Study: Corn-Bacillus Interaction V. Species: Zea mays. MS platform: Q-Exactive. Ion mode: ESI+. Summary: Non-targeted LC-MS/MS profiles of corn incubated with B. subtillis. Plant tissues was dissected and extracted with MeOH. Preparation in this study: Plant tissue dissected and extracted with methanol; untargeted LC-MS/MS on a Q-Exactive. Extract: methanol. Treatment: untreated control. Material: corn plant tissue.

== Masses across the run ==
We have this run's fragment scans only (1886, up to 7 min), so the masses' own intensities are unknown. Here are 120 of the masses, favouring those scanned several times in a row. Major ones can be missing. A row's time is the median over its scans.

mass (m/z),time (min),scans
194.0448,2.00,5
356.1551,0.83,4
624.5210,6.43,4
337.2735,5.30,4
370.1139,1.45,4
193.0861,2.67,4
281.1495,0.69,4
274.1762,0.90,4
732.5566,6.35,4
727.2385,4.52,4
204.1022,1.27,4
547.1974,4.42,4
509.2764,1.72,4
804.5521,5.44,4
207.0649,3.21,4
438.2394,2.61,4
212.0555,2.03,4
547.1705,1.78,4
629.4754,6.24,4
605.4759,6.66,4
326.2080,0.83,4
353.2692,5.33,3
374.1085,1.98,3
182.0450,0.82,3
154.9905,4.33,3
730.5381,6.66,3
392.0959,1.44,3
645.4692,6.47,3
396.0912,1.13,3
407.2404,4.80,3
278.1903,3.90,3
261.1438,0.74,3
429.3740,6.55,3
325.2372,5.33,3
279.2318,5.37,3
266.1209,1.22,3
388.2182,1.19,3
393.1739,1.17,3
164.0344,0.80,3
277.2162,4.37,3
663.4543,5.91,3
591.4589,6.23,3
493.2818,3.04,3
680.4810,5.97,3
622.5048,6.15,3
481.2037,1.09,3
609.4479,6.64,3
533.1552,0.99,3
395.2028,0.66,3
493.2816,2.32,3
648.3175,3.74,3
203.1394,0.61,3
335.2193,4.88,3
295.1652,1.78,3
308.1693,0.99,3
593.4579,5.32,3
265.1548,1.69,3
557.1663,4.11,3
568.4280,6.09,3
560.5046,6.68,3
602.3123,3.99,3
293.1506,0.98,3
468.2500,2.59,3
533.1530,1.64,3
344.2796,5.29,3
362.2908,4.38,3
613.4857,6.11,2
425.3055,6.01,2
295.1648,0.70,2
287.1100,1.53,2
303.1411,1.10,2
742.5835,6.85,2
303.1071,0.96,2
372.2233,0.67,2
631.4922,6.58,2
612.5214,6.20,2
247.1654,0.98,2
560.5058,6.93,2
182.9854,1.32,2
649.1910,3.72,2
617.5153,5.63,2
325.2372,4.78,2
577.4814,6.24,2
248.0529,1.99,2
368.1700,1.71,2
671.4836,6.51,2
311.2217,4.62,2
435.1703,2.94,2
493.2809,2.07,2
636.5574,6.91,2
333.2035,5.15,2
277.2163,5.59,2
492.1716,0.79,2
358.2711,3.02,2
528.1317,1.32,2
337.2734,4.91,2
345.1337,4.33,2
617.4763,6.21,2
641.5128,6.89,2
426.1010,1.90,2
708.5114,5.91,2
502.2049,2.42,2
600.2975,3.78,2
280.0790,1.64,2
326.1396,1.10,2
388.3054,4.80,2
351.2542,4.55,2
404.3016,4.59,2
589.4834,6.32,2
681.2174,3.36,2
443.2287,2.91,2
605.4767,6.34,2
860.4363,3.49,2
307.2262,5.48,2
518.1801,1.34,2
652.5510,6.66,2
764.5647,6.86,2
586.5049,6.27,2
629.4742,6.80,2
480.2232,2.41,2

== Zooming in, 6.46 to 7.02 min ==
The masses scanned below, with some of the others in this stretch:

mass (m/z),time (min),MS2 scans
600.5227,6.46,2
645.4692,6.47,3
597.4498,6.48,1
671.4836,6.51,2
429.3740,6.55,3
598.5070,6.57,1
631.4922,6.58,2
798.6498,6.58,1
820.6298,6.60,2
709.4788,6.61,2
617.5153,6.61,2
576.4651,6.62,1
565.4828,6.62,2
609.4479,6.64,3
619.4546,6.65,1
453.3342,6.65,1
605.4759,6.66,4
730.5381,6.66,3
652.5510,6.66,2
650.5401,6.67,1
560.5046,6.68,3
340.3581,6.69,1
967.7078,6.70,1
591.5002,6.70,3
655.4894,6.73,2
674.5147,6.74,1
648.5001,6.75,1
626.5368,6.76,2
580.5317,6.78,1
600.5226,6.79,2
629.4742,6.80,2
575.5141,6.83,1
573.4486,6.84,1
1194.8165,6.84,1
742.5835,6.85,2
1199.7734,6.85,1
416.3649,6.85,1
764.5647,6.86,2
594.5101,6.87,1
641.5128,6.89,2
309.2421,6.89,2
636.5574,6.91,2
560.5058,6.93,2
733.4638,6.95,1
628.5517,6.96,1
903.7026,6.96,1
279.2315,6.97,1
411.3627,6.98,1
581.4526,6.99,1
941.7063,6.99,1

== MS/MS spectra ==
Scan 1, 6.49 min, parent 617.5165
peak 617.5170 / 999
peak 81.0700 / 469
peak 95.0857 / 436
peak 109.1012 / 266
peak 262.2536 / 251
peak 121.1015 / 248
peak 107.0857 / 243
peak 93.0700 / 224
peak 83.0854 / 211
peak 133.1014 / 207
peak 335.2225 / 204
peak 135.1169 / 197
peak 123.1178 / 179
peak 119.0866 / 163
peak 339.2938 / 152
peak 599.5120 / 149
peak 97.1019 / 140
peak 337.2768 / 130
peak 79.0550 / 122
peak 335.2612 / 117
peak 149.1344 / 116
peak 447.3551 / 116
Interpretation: Best ion formula, uncertain: C39H69O5+.
Annotated peaks: m/z 79.0550 C6H7+; m/z 81.0700 C6H9+; m/z 83.0854 C6H11+; m/z 93.0700 C7H9+; m/z 95.0857 C7H11+; m/z 97.1019 C7H13+; m/z 107.0857 C8H11+; m/z 109.1012 C8H13+; m/z 119.0866 C9H11+; m/z 121.1015 C9H13+; m/z 123.1178 C9H15+; m/z 133.1014 C10H13+; m/z 135.1169 C10H15+; m/z 335.2225 C20H31O4+; m/z 617.5170 C39H69O5+ (precursor)

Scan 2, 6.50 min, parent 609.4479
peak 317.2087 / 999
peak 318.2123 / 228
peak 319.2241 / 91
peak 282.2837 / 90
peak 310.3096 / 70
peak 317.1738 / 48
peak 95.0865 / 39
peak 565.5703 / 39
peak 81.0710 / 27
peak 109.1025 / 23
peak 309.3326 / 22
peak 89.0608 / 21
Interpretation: Best ion formula, uncertain: C37H62NaO5+. This ion alone may not settle the call.
Annotated peaks: m/z 317.2087 C18H30NaO3+; m/z 319.2241 C18H32NaO3+

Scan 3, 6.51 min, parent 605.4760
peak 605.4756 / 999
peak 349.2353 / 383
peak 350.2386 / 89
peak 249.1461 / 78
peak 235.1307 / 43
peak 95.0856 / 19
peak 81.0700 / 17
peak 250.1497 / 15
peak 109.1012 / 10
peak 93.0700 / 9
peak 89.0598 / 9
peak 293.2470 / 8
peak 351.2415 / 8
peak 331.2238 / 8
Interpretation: Ion C35H66NaO6+, likely [M+Na]+ of C35H66O6; structure open.
Annotated peaks: m/z 81.0700 C6H9+; m/z 95.0856 C7H11+; m/z 235.1307 C12H20NaO3+; m/z 249.1461 C13H22NaO3+; m/z 349.2353 C19H34NaO4+; m/z 605.4756 C35H66NaO6+ (precursor)

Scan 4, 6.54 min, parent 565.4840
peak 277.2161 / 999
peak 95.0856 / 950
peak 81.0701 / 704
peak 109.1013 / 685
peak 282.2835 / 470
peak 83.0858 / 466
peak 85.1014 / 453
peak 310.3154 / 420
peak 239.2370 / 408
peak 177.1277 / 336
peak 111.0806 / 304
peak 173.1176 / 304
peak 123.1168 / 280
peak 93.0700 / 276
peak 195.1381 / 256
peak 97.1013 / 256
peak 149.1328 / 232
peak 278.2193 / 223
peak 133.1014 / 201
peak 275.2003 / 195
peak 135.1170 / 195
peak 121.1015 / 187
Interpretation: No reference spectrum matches. Tentative formulas, best first: C35H65O5+ 0.51. Under C35H65O5+: fragment formulas: 277.2161 C18H29O2+, 275.2003 C18H27O2+, 239.2370 C16H31O+, 195.1381 C12H19O2+, 177.1277 C12H17O+, 173.1176 C9H17O3+, 149.1328 C11H17+, 135.1170 C10H15+, 133.1014 C10H13+, 123.1168 C9H15+, 121.1015 C9H13+, 111.0806 C7H11O+, 109.1013 C8H13+, 97.1013 C7H13+, 95.0856 C7H11+, 93.0700 C7H9+, 85.1014 C6H13+, 83.0858 C6H11+, 81.0701 C6H9+.

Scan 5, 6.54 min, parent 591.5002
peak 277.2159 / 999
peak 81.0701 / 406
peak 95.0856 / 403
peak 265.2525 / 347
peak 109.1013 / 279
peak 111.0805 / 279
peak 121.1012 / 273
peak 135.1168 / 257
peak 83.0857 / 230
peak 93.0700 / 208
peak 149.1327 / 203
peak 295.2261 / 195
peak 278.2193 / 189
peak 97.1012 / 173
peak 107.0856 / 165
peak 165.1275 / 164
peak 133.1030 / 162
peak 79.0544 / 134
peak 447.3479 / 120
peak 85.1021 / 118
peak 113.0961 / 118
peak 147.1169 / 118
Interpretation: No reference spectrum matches. Tentative formulas, best first: C37H67O5+ 0.67. Under C37H67O5+: fragments: 447.3479 C28H47O4+, 295.2261 C18H31O3+, 277.2159 C18H29O2+, 265.2525 C18H33O+, 165.1275 C11H17O+, 149.1327 C11H17+, 147.1169 C11H15+, 135.1168 C10H15+, 121.1012 C9H13+, 113.0961 C7H13O+, 111.0805 C7H11O+, 109.1013 C8H13+, 107.0856 C8H11+, 97.1012 C7H13+, 95.0856 C7H11+, 93.0700 C7H9+, 85.1021 C6H13+, 83.0857 C6H11+, 81.0701 C6H9+, 79.0544 C6H7+.

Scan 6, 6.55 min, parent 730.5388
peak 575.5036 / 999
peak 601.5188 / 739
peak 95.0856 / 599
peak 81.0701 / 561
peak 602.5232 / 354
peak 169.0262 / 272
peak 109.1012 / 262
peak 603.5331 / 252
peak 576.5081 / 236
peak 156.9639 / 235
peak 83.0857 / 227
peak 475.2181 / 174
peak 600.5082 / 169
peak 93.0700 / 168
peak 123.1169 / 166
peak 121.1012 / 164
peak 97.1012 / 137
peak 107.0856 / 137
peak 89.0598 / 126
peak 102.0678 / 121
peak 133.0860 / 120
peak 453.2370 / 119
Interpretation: Composition C40H77NO8P+; not identified further. Class: Glycerophospholipids. This scan alone may not settle the call.
Annotated peaks: m/z 81.0701 C6H9+; m/z 83.0857 C6H11+; m/z 93.0700 C7H9+; m/z 95.0856 C7H11+; m/z 97.1012 C7H13+; m/z 107.0856 C8H11+; m/z 109.1012 C8H13+; m/z 121.1012 C9H13+; m/z 123.1169 C9H15+; m/z 169.0262 C4H10O5P+; m/z 575.5036 C37H67O4+; m/z 600.5082 C39H68O4+•; m/z 601.5188 C39H69O4+; m/z 603.5331 C39H71O4+

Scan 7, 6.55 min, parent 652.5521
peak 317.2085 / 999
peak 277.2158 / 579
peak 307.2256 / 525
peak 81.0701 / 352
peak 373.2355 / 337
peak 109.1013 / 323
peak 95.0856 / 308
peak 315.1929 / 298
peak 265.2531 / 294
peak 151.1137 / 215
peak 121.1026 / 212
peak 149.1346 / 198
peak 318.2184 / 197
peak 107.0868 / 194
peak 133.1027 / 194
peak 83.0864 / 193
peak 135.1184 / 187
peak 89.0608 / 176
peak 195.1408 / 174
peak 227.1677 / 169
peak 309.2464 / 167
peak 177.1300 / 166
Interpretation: Ion C39H74NO6+, likely [M+NH4]+ of C39H70O6; structure open.

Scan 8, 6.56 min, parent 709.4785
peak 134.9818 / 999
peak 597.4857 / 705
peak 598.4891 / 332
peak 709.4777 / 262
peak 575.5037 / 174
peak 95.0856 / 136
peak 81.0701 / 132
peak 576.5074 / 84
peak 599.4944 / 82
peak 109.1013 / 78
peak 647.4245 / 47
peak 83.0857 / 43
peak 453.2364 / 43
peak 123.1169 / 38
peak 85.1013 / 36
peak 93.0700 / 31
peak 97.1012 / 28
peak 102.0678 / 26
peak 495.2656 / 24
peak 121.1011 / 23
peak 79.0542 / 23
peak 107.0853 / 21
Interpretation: Ion C38H71NaO8P+, likely [M+Na]+ of C38H71O8P; structure open.
Candidates for C38H71O8P [M+Na]+, with the chance of each: CCCCCC=CCC=CCCCCCCCC(=O)OC(COC(=O)CCCCCCCCCCCCCCC)COP(=O)(O)OC 21%; CCCC=CCC=CCCCCCCCC(=O)OC(COC(=O)CCCCCCCCCCCCCCCCC)COP(=O)(O)OC 4%; CCCCCC=CCC=CCCCCCCCCCC(=O)OC(COC(=O)CCCCCCCCCCCCC)COP(=O)(O)OC 3%; CCCCCCC=CCC=CCCCCCCCC(=O)OC(COC(=O)CCCCCCCCCCCCCC)COP(=O)(O)OC 3%; something else 69%
Annotated peaks: m/z 81.0701 C6H9+; m/z 83.0857 C6H11+; m/z 95.0856 C7H11+; m/z 109.1013 C8H13+; m/z 134.9818 CH5NaO4P+; m/z 453.2364 C22H39NaO6P+; m/z 709.4777 C38H71NaO8P+ (precursor)

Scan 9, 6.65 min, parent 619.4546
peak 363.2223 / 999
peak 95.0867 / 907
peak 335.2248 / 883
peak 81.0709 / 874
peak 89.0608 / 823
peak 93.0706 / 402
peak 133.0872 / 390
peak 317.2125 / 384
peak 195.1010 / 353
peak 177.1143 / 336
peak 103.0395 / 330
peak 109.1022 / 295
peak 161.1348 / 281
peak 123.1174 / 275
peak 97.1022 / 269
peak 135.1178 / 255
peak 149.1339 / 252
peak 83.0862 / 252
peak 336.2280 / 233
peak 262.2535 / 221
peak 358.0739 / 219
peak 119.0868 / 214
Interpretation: Best ion formula, uncertain: C35H64NaO7+.

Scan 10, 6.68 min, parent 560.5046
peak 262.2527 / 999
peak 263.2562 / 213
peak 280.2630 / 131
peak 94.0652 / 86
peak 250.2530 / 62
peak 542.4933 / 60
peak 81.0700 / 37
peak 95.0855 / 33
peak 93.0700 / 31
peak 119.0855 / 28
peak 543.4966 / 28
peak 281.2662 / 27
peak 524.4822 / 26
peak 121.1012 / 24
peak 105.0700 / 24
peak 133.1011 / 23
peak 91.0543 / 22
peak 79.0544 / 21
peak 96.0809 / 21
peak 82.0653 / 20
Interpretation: Ion C36H66NO3+, likely [M+H]+ of C36H65NO3; structure open. Class: Sphingolipids.
Annotated peaks: m/z 94.0652 C6H8N+; m/z 250.2530 C17H32N+; m/z 262.2527 C18H32N+; m/z 280.2630 C18H34NO+; m/z 542.4933 C36H64NO2+ loss of H2O

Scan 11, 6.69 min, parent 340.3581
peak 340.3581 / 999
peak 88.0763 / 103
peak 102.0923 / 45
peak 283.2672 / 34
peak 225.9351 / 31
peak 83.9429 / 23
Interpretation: [M+H]+ of C22H45NO; a weak lead is 4-octadecylmorpholine, CCCCCCCCCCCCCCCCCCN1CCOCC1 or something close to it.
Candidates for C22H45NO [M+H]+, with the chance of each: 4-octadecylmorpholine, CCCCCCCCCCCCCCCCCCN1CCOCC1 42%; Docosanamide, CCCCCCCCCCCCCCCCCCCCCC(N)=O 15%; 4-(16-methylheptadecyl)morpholine, CC(C)CCCCCCCCCCCCCCCN1CCOCC1 6%; something else 37%
Annotated peaks: m/z 88.0763 C4H10NO+; m/z 102.0923 C5H12NO+; m/z 340.3581 C22H46NO+ (precursor)

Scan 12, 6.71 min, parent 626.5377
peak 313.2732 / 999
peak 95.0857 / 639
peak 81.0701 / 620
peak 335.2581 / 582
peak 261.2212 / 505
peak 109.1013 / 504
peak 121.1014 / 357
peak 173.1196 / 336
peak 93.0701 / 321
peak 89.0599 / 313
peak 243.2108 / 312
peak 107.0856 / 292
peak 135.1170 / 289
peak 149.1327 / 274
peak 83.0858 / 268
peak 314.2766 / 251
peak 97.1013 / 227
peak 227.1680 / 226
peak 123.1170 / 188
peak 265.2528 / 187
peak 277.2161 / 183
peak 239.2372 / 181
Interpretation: Composition C37H72NO6+; not identified further.
Annotated peaks: m/z 81.0701 C6H9+; m/z 83.0858 C6H11+; m/z 93.0701 C7H9+; m/z 95.0857 C7H11+; m/z 97.1013 C7H13+; m/z 107.0856 C8H11+; m/z 109.1013 C8H13+; m/z 121.1014 C9H13+; m/z 123.1170 C9H15+; m/z 135.1170 C10H15+; m/z 149.1327 C11H17+; m/z 173.1196 C12H15N+•; m/z 227.1680 C16H21N+•; m/z 239.2372 C16H31O+; m/z 243.2108 C18H27+; m/z 261.2212 C18H29O+; m/z 265.2528 C18H33O+; m/z 277.2161 C18H29O2+; m/z 313.2732 C19H37O3+; m/z 335.2581 C21H35O3+

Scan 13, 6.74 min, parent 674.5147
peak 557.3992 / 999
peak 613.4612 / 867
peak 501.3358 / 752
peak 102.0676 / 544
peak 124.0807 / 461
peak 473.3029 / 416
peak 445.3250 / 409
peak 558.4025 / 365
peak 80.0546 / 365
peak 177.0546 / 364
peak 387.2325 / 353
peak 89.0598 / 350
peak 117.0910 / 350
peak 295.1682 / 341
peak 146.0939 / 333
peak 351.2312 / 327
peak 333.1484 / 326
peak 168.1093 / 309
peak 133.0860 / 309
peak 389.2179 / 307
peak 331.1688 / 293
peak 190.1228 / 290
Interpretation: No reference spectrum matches. No confident formula. Low-mass fragments fit 89.0598 C4H9O2+. Commonly read as 89.0598 (polyethylene glycol unit), though other structures fit.

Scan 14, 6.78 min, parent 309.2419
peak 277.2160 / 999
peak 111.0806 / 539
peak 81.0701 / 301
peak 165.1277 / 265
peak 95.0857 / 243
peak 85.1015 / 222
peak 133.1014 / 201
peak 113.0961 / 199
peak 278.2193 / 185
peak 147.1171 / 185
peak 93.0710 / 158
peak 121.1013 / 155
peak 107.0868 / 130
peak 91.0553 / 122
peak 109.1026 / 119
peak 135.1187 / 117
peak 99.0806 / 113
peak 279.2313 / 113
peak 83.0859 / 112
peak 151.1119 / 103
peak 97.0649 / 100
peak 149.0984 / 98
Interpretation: Composition C19H33O3+; not identified further.
Annotated peaks: m/z 81.0701 C6H9+; m/z 83.0859 C6H11+; m/z 85.1015 C6H13+; m/z 91.0553 C7H7+; m/z 95.0857 C7H11+; m/z 97.0649 C6H9O+; m/z 99.0806 C6H11O+; m/z 111.0806 C7H11O+; m/z 113.0961 C7H13O+; m/z 121.1013 C9H13+; m/z 133.1014 C10H13+; m/z 147.1171 C11H15+; m/z 151.1119 C10H15O+; m/z 165.1277 C11H17O+; m/z 277.2160 C18H29O2+ loss of CH4O; m/z 279.2313 C18H31O2+ loss of CH2O

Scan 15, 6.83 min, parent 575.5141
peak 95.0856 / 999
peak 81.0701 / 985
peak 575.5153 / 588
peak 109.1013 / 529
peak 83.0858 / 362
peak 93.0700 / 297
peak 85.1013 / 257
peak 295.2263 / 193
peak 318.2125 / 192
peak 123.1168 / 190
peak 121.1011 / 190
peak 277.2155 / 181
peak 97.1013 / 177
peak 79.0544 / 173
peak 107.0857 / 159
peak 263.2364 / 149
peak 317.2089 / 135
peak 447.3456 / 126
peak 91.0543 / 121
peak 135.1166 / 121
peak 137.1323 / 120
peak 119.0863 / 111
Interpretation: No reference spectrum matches. Tentative formulas, best first: C36H67N2O3+ 0.50. Low-mass fragments fit 137.1323 C10H17+, 135.1166 C10H15+, 123.1168 C9H15+, 121.1011 C9H13+, 119.0863 C9H11+, 109.1013 C8H13+, 107.0857 C8H11+, 97.1013 C7H13+, 95.0856 C7H11+, 93.0700 C7H9+, 91.0543 C7H7+, 85.1013 C6H13+, 83.0858 C6H11+, 81.0701 C6H9+, 79.0544 C6H7+.

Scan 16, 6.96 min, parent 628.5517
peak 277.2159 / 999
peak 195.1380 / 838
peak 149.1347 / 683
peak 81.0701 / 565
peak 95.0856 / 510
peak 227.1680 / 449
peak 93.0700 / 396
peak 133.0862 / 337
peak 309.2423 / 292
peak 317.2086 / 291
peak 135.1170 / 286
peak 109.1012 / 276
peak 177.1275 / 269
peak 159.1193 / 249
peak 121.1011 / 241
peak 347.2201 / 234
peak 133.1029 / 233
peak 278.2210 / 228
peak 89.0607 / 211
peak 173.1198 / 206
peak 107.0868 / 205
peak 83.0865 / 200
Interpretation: Best ion formula, uncertain: C37H74NO6+. The call may need more than this one scan.
Annotated peaks: m/z 81.0701 C6H9+; m/z 83.0865 C6H11+; m/z 93.0700 C7H9+; m/z 95.0856 C7H11+; m/z 109.1012 C8H13+; m/z 121.1011 C9H13+; m/z 135.1170 C10H15+; m/z 173.1198 C12H15N+•; m/z 177.1275 C12H17O+; m/z 195.1380 C12H19O2+; m/z 227.1680 C16H21N+•; m/z 277.2159 C18H29O2+; m/z 309.2423 C19H33O3+

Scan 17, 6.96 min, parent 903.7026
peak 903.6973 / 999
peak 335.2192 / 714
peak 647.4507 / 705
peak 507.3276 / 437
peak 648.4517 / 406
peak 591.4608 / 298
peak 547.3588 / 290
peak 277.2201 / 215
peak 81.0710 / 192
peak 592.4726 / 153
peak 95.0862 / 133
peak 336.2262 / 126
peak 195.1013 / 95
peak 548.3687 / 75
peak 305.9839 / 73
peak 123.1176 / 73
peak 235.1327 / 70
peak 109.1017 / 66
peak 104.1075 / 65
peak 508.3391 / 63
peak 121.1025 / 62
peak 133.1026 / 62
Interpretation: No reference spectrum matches. No confident formula. Low-mass fragments fit 123.1176 C9H15+, 109.1017 C8H13+, 104.1075 C5H14NO+, 95.0862 C7H11+.

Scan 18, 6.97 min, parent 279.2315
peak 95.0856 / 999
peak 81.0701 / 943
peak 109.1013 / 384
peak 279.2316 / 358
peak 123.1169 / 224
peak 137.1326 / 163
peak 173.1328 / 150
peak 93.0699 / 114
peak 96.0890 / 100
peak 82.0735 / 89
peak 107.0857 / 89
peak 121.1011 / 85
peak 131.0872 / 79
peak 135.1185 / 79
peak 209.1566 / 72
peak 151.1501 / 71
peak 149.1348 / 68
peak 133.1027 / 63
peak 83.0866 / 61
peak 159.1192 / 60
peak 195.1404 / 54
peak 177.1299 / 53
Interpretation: Likely the lipid FA 18:3 (C18H30O2, [M+H]+).
Annotated peaks: m/z 81.0701 C6H9+; m/z 93.0699 C7H9+; m/z 95.0856 C7H11+; m/z 107.0857 C8H11+; m/z 109.1013 C8H13+; m/z 121.1011 C9H13+; m/z 123.1169 C9H15+; m/z 137.1326 C10H17+; m/z 279.2316 C18H31O2+ (precursor)

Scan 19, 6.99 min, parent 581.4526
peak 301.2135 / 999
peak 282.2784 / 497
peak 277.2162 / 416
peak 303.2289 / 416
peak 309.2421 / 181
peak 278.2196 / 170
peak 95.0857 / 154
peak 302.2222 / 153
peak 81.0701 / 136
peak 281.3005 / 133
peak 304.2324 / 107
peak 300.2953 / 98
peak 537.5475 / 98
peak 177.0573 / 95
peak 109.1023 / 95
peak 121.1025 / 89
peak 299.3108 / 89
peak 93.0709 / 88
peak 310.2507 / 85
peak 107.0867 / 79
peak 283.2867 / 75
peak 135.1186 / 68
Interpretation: [M+Na]+ of C36H62O4; a weak lead is FAHFA 18:2/18:2, CCCCCC=CCC=CCCCCCCCC(=O)OC(C=CCC=CCCCCC)CCCCCCC(=O)O or something close to it.
Candidates for C36H62O4 [M+Na]+, with the chance of each: FAHFA 18:2/18:2, CCCCCC=CCC=CCCCCCCCC(=O)OC(C=CCC=CCCCCC)CCCCCCC(=O)O 24%; CCCCCC=CCC=CCCCCCCCC(=O)OC(C=CC=CCCCCCCCC(=O)O)CCCCC 10%; CCC=CCC=CCC=CCCCCCCCC(=O)OC(CC=CCCCCCCCC(=O)O)CCCCCC (in silico) 4%; something else 62%
Annotated peaks: m/z 81.0701 C6H9+; m/z 93.0709 C7H9+; m/z 95.0857 C7H11+; m/z 277.2162 C18H29O2+; m/z 301.2135 C18H30NaO2+; m/z 303.2289 C18H32NaO2+

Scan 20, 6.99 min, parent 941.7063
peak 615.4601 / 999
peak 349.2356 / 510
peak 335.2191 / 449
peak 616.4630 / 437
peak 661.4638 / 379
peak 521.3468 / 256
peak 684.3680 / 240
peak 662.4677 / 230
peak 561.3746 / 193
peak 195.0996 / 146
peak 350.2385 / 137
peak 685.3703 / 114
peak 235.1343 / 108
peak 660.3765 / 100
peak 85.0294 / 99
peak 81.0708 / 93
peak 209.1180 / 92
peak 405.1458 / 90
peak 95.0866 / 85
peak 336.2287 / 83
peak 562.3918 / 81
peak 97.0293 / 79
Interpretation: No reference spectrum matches. No confident formula. Low-mass fragments fit 97.0293 C5H5O2+, 85.0294 C4H5O2+, 81.0708 C6H9+.

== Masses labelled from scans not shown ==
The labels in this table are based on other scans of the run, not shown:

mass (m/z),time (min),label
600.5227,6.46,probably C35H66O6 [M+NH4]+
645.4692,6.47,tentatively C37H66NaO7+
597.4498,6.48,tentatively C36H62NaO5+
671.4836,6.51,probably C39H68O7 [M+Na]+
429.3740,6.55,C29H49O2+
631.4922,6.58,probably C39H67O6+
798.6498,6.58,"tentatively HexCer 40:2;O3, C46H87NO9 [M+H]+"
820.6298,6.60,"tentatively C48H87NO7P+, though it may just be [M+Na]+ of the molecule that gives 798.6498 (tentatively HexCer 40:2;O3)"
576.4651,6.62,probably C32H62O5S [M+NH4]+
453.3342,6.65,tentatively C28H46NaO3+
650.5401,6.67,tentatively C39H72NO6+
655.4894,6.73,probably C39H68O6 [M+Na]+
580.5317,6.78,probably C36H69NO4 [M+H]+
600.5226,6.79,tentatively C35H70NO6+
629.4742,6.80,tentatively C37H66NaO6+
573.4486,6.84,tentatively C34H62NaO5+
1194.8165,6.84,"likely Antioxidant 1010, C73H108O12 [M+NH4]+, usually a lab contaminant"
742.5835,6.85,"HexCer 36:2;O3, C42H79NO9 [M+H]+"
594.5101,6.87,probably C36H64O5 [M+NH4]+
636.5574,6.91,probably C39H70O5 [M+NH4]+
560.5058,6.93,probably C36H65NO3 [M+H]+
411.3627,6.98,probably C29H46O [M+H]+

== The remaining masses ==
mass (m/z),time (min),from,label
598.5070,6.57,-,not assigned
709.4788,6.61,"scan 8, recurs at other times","probably C38H71O8P [M+Na]+ (perhaps background, or a peak's tail)"
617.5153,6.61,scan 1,tentatively C39H69O5+
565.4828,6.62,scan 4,not assigned
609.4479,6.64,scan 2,tentatively C37H62NaO5+
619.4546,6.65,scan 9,tentatively C35H64NaO7+
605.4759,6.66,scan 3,probably C35H66O6 [M+Na]+
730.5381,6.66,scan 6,probably C40H77NO8P+
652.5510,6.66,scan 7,probably C39H70O6 [M+NH4]+
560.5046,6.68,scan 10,probably C36H65NO3 [M+H]+
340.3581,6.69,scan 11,"tentatively 4-octadecylmorpholine or an isomer, C22H45NO [M+H]+, usually a lab contaminant"
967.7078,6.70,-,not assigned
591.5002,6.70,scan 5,not assigned
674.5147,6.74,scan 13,not assigned
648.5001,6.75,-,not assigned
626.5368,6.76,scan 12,C37H72NO6+
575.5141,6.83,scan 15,not assigned
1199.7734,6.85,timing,"probably [M+Na]+ of the molecule that gives 1194.8165 (likely Antioxidant 1010), usually a lab contaminant"
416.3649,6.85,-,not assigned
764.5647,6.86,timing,probably [M+Na]+ of the molecule that gives 742.5835 (HexCer 36:2;O3)
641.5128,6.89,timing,probably [M+Na]+ of the molecule that gives 636.5574 (C39H70O5)
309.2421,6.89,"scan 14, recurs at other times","C19H33O3+ (perhaps background, or a peak's tail)"
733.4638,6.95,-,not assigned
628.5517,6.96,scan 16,tentatively C37H74NO6+
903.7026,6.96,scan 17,not assigned
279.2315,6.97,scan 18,"likely FA 18:3, C18H30O2 [M+H]+"
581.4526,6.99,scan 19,"tentatively FAHFA 18:2/18:2 or an isomer, C36H62O4 [M+Na]+"
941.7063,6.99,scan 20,not assigned

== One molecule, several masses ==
- At 6.84 min, 2 masses probably come from one molecule, likely Antioxidant 1010 (C73H108O12), usually a lab contaminant: 1194.8165 [M+NH4]+ and 1199.7734 [M+Na]+.
- At 6.85 min, 2 masses probably come from one molecule, HexCer 36:2;O3 (C42H79NO9): 742.5835 [M+H]+ and 764.5647 [M+Na]+.
- At 6.91 min, 2 masses probably come from one molecule, C39H70O5: 636.5574 [M+NH4]+ and 641.5128 [M+Na]+.